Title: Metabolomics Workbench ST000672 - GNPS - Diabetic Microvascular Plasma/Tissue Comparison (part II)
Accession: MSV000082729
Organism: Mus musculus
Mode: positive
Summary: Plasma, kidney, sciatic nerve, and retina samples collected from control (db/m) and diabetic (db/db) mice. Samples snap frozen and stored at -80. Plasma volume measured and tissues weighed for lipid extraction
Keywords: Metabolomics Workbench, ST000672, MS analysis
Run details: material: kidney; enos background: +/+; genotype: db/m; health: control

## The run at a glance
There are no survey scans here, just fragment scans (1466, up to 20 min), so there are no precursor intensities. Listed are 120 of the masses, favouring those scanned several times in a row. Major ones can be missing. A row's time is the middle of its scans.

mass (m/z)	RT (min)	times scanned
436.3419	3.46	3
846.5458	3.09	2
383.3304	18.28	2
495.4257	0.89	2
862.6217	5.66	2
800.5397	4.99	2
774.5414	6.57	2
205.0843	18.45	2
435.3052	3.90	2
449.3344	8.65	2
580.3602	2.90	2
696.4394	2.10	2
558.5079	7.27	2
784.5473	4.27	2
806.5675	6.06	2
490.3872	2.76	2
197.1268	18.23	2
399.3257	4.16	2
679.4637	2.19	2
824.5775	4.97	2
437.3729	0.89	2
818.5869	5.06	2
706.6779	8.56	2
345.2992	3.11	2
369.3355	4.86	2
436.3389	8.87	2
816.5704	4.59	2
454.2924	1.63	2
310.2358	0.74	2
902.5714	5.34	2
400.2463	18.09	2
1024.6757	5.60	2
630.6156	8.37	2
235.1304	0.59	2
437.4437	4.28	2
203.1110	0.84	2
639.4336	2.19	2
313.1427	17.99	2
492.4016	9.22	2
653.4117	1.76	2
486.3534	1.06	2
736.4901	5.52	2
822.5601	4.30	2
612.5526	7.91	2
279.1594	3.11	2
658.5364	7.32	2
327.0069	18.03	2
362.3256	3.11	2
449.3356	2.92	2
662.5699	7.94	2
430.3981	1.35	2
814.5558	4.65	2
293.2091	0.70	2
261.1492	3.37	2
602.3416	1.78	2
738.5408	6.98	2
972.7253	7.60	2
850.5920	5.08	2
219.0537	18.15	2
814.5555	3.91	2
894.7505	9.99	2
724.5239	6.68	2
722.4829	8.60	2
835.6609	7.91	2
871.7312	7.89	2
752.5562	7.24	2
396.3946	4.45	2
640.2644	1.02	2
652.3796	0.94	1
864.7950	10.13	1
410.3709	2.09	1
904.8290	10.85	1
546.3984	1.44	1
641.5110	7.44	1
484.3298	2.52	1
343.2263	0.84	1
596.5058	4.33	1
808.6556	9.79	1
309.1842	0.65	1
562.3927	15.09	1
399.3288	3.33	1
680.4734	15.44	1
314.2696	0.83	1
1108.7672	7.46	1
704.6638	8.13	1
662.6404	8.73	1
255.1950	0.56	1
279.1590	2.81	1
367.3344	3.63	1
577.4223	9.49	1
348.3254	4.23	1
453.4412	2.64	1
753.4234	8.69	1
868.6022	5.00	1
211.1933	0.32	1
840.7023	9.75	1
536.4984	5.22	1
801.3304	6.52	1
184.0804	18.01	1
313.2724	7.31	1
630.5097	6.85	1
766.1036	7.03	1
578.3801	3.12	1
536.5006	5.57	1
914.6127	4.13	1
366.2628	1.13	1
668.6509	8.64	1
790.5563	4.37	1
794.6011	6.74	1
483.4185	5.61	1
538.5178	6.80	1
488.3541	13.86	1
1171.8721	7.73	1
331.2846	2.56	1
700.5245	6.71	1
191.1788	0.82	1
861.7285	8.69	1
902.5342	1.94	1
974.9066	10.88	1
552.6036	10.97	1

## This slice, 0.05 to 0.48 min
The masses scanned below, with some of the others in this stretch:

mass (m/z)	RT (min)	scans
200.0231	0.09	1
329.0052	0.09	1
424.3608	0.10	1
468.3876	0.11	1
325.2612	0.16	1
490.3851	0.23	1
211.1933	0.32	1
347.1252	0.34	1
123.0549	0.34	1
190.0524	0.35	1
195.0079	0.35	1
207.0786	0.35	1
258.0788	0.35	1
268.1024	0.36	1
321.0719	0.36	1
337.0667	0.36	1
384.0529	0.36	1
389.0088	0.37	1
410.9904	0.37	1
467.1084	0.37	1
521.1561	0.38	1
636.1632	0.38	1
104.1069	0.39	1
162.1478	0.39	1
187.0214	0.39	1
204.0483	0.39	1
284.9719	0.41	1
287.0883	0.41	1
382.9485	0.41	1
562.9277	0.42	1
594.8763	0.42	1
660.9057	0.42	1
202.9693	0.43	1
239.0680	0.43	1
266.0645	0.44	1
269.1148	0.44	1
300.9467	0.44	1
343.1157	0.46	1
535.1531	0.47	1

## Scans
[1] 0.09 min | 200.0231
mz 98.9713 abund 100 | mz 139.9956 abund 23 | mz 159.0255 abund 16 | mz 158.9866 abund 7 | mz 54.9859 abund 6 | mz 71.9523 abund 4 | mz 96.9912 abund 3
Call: Likely calcium adduct ion: CaC6H10NO4+. A better scan would help confirm this. (p = 0.62)

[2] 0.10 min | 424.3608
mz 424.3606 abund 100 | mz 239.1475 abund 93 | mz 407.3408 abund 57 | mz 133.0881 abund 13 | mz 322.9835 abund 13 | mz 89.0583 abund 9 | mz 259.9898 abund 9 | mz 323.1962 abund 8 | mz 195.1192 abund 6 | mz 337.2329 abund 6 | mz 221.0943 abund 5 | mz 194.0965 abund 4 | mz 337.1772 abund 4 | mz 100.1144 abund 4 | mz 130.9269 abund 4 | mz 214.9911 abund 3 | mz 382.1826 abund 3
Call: Likely Laureth-5, CCCCCCCCCCCCOCCOCCOCCOCCOCCO or a close isomer (C22H46O6, [M+NH4]+). (p = 0.72) Likely class: Organooxygen compounds. A better scan would help confirm this.

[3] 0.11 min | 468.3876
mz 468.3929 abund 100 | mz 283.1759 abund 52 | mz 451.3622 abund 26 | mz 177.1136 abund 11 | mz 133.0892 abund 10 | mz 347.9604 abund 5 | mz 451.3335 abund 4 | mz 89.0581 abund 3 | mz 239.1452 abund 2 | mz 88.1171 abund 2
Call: Losses from the precursor: NH3 to 451.3622. Peaks explained: 451.3622 C24H51O7+, 283.1759 C12H27O7+. [M+NH4]+ of C24H50O7; a weak lead is Hexaethylene glycol monododecyl ether, CCCCCCCCCCCCOCCOCCOCCOCCOCCOCCO or something close to it. (p = 0.51). Likely class: Organooxygen compounds.
Candidates for C24H50O7 [M+NH4]+, with the chance of each: 0.27 Hexaethylene glycol monododecyl ether, CCCCCCCCCCCCOCCOCCOCCOCCOCCOCCO; 0.04 CCCCCCCCCCC(C)OCCOCCOCCOCCOCCOCCO (in silico); 0.03 CCCCCCCC(CCCC)OCCOCCOCCOCCOCCOCCO; 0.66 other

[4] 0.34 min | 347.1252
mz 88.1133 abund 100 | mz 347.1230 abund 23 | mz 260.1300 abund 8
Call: By mass alone: 88.1133 C5H14N+. Formula candidates: C14H23N2O6S+, score 0.14. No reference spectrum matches.

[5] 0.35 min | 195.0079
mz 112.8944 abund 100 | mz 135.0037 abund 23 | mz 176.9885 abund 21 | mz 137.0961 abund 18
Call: Best ion formula, uncertain: C7H8NaO3S+.

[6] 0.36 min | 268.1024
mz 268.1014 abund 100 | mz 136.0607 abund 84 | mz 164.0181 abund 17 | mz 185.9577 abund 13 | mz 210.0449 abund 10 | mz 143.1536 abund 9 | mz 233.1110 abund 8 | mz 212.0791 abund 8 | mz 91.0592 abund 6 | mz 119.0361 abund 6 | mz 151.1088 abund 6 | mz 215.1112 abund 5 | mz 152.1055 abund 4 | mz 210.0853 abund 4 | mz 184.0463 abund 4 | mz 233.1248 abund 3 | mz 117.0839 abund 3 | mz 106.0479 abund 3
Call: Losses from the precursor: C5H8O4 to 136.0607. Formula candidates: C9H18NO8+, score 0.09. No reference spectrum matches.

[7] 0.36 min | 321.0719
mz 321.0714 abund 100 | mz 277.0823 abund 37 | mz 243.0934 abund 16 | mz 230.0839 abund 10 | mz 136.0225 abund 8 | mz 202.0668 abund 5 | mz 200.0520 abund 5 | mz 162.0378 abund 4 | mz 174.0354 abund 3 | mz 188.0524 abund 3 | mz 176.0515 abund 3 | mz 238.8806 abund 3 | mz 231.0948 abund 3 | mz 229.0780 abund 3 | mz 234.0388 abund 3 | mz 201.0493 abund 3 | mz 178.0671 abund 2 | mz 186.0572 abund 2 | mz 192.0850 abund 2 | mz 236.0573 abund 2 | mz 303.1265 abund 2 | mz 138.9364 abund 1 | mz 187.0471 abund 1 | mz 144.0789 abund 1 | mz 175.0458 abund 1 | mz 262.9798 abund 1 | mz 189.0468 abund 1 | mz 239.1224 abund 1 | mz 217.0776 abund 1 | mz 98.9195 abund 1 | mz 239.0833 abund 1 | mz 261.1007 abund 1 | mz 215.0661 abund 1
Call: Losses from the precursor: CO2 to 277.0823. Formula candidates: C15H17N2O2S2+, score 0.33. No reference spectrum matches.

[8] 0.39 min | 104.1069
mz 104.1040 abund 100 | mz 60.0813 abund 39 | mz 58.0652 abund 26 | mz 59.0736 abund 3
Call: Losses from the precursor: C2H6O to 58.0652. Formula candidates: C5H14NO+, score 0.59. Assuming C5H14NO+: assigned product ions: 60.0813 C3H10N+, 58.0652 C3H8N+. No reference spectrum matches.

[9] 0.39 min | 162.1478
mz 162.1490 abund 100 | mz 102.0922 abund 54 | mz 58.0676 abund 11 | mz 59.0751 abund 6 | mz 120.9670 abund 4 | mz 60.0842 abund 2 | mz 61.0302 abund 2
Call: Composition C8H20NO2+; not identified further. (p = 0.99).
Candidates for C8H20NO2 [M]+, with the chance of each: 0.14 CCCOC(O)C[N+](C)(C)C (in silico); 0.07 CC(C)OC(O)C[N+](C)(C)C (in silico); 0.04 2,4-dihydroxypentyl(trimethyl)azanium, CC(O)CC(O)C[N+](C)(C)C; 0.75 other

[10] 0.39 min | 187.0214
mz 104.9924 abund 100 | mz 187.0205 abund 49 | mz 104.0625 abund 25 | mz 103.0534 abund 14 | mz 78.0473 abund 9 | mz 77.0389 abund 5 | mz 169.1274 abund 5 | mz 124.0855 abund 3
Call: Composition C8H8FO2S+; not identified further. Another ion of the same compound would help confirm this.

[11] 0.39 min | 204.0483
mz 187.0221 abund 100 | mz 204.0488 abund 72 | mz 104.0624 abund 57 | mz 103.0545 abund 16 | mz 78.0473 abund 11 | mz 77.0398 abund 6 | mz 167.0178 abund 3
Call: Putatively 4-(2-Aminoethyl)benzenesulfonyl fluoride (C8H10FNO2S, [M+H]+): NCCc1ccc(S(=O)(=O)F)cc1

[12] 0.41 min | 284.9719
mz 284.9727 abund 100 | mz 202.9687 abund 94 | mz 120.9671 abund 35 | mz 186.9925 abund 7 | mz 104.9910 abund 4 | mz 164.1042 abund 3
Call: Reads as inorganic or metal-containing ion. (p = 0.80)

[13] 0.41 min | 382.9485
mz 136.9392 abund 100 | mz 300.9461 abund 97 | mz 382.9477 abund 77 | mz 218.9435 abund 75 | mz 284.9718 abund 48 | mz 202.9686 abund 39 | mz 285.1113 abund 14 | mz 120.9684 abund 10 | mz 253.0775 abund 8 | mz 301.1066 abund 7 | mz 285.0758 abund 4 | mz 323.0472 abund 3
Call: Reads as inorganic or metal-containing ion. (p = 0.80)

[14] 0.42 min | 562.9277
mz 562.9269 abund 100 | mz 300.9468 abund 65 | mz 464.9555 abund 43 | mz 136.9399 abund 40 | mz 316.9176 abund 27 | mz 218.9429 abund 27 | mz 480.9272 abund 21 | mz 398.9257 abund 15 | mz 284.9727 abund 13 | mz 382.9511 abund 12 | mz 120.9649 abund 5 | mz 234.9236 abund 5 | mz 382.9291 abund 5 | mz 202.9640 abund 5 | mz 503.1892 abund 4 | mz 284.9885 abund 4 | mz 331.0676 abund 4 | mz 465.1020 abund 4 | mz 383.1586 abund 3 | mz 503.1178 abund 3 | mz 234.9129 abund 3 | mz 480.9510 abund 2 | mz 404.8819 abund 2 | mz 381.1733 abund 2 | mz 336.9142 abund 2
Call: Reads as inorganic or metal-containing ion. (p = 0.80)

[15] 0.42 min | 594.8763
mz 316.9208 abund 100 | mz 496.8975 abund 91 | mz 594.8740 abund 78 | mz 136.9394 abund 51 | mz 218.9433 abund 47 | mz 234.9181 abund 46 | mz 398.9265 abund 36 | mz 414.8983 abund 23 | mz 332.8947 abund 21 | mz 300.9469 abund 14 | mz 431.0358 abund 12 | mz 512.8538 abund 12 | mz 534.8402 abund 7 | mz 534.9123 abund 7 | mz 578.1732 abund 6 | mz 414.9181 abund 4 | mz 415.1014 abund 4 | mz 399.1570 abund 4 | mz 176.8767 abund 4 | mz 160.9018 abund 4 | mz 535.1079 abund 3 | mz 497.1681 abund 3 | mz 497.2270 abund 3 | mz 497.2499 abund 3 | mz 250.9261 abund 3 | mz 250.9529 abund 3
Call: Reads as inorganic or metal-containing ion. (p = 0.80)

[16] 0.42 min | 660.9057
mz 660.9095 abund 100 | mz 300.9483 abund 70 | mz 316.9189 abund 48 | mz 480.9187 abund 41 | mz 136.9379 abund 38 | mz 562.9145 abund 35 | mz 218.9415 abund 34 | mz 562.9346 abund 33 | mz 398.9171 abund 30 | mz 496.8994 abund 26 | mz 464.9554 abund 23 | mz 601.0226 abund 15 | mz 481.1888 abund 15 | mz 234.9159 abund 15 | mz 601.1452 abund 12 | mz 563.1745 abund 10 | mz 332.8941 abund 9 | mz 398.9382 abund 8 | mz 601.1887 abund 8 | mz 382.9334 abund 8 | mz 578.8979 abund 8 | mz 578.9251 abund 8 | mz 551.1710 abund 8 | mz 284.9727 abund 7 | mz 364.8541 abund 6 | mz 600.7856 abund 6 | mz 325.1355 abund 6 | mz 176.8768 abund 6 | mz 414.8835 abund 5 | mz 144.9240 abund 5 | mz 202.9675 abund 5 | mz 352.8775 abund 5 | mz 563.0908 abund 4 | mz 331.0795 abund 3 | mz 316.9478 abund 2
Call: Reads as inorganic or metal-containing ion. (p = 0.80)

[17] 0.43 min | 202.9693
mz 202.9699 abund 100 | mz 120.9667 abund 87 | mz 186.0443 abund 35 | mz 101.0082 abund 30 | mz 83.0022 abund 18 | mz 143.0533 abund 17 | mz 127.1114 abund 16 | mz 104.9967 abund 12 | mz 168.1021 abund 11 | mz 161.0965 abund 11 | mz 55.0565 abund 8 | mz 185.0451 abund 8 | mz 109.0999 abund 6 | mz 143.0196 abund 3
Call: Likely salt cluster ion: C4H6O4Na2K+. A better scan would help confirm this. (p = 0.93)

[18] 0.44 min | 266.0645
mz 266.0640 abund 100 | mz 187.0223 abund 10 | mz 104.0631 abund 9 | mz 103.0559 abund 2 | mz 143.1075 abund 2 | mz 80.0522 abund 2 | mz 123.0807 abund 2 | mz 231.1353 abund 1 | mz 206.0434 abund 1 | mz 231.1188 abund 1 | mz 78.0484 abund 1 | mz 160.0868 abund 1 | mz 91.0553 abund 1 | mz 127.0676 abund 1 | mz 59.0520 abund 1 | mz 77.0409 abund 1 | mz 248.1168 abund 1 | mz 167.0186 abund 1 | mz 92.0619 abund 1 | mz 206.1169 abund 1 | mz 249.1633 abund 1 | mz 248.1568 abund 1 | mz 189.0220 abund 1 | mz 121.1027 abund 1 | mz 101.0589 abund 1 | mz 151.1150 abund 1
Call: Losses from the precursor: C2H4O2 to 206.0434. Formula: undetermined. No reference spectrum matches.

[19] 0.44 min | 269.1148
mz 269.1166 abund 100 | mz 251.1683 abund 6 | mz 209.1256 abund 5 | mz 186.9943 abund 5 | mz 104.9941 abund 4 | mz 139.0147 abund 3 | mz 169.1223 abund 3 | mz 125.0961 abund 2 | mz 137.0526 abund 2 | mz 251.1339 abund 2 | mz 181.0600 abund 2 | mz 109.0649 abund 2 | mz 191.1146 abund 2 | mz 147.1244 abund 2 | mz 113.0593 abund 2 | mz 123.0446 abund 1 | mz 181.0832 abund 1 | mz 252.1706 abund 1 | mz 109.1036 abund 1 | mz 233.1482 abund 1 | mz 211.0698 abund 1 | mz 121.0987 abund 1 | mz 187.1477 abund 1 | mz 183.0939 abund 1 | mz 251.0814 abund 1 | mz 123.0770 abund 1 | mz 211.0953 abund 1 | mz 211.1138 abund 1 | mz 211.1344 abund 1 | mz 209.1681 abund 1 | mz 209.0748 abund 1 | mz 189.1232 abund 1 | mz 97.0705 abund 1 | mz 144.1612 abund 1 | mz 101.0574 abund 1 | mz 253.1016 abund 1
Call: Best ion formula, uncertain: C15H18NaO3+. A better scan would help confirm this.

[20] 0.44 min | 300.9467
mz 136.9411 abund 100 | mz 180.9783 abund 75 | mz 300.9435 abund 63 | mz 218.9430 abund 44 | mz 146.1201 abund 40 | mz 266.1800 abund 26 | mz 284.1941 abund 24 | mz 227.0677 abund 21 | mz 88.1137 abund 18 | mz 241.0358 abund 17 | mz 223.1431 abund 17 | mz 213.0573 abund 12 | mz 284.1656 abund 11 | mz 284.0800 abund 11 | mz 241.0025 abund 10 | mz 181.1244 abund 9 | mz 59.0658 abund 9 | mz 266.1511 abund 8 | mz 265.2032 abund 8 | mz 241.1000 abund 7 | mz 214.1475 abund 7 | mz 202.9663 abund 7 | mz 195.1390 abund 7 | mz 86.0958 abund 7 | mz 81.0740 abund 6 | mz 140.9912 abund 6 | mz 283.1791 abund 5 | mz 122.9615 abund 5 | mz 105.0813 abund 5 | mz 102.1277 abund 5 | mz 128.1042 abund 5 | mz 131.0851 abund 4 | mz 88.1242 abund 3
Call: Reads as inorganic or metal-containing ion. A better scan would help confirm this. (p = 0.59)

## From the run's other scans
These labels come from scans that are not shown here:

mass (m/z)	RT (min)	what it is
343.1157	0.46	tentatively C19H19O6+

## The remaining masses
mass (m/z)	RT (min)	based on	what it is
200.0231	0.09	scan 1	probably a calcium adduct ion
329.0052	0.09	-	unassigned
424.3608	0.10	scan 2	likely Laureth-5 or an isomer, C22H46O6 [M+NH4]+, usually a lab contaminant
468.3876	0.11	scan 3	tentatively Hexaethylene glycol monododecyl ether or an isomer, C24H50O7 [M+NH4]+, usually a lab contaminant
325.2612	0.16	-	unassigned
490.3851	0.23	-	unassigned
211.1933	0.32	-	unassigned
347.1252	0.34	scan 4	unassigned
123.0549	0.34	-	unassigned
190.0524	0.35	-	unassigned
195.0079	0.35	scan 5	tentatively C7H8NaO3S+
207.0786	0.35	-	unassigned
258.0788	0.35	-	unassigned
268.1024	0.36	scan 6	unassigned
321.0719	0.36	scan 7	unassigned
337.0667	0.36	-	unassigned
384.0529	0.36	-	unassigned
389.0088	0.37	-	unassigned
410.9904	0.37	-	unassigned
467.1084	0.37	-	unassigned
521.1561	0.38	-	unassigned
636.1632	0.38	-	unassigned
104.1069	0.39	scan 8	unassigned
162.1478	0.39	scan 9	C8H20NO2+
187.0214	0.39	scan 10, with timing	probably [M+H-NH3]+ of the molecule that gives 204.0483 (putatively 4-(2-Aminoethyl)benzenesulfonyl fluoride), usually a lab contaminant
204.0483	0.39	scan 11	putatively 4-(2-Aminoethyl)benzenesulfonyl fluoride, C8H10FNO2S [M+H]+, usually a lab contaminant
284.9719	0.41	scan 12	probably an inorganic or metal-containing ion
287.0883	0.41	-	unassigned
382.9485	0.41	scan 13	probably an inorganic or metal-containing ion
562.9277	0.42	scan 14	probably an inorganic or metal-containing ion
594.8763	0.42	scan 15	probably an inorganic or metal-containing ion
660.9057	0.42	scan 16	probably an inorganic or metal-containing ion
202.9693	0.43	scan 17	probably a salt cluster ion
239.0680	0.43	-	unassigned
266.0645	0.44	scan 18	unassigned
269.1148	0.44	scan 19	tentatively C15H18NaO3+
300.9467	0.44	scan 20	probably an inorganic or metal-containing ion
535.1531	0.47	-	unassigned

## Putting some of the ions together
- At 0.39 min, 2 masses probably come from one molecule, putatively 4-(2-Aminoethyl)benzenesulfonyl fluoride (C8H10FNO2S), usually a lab contaminant: 204.0483 [M+H]+ and 187.0214 [M+H-NH3]+.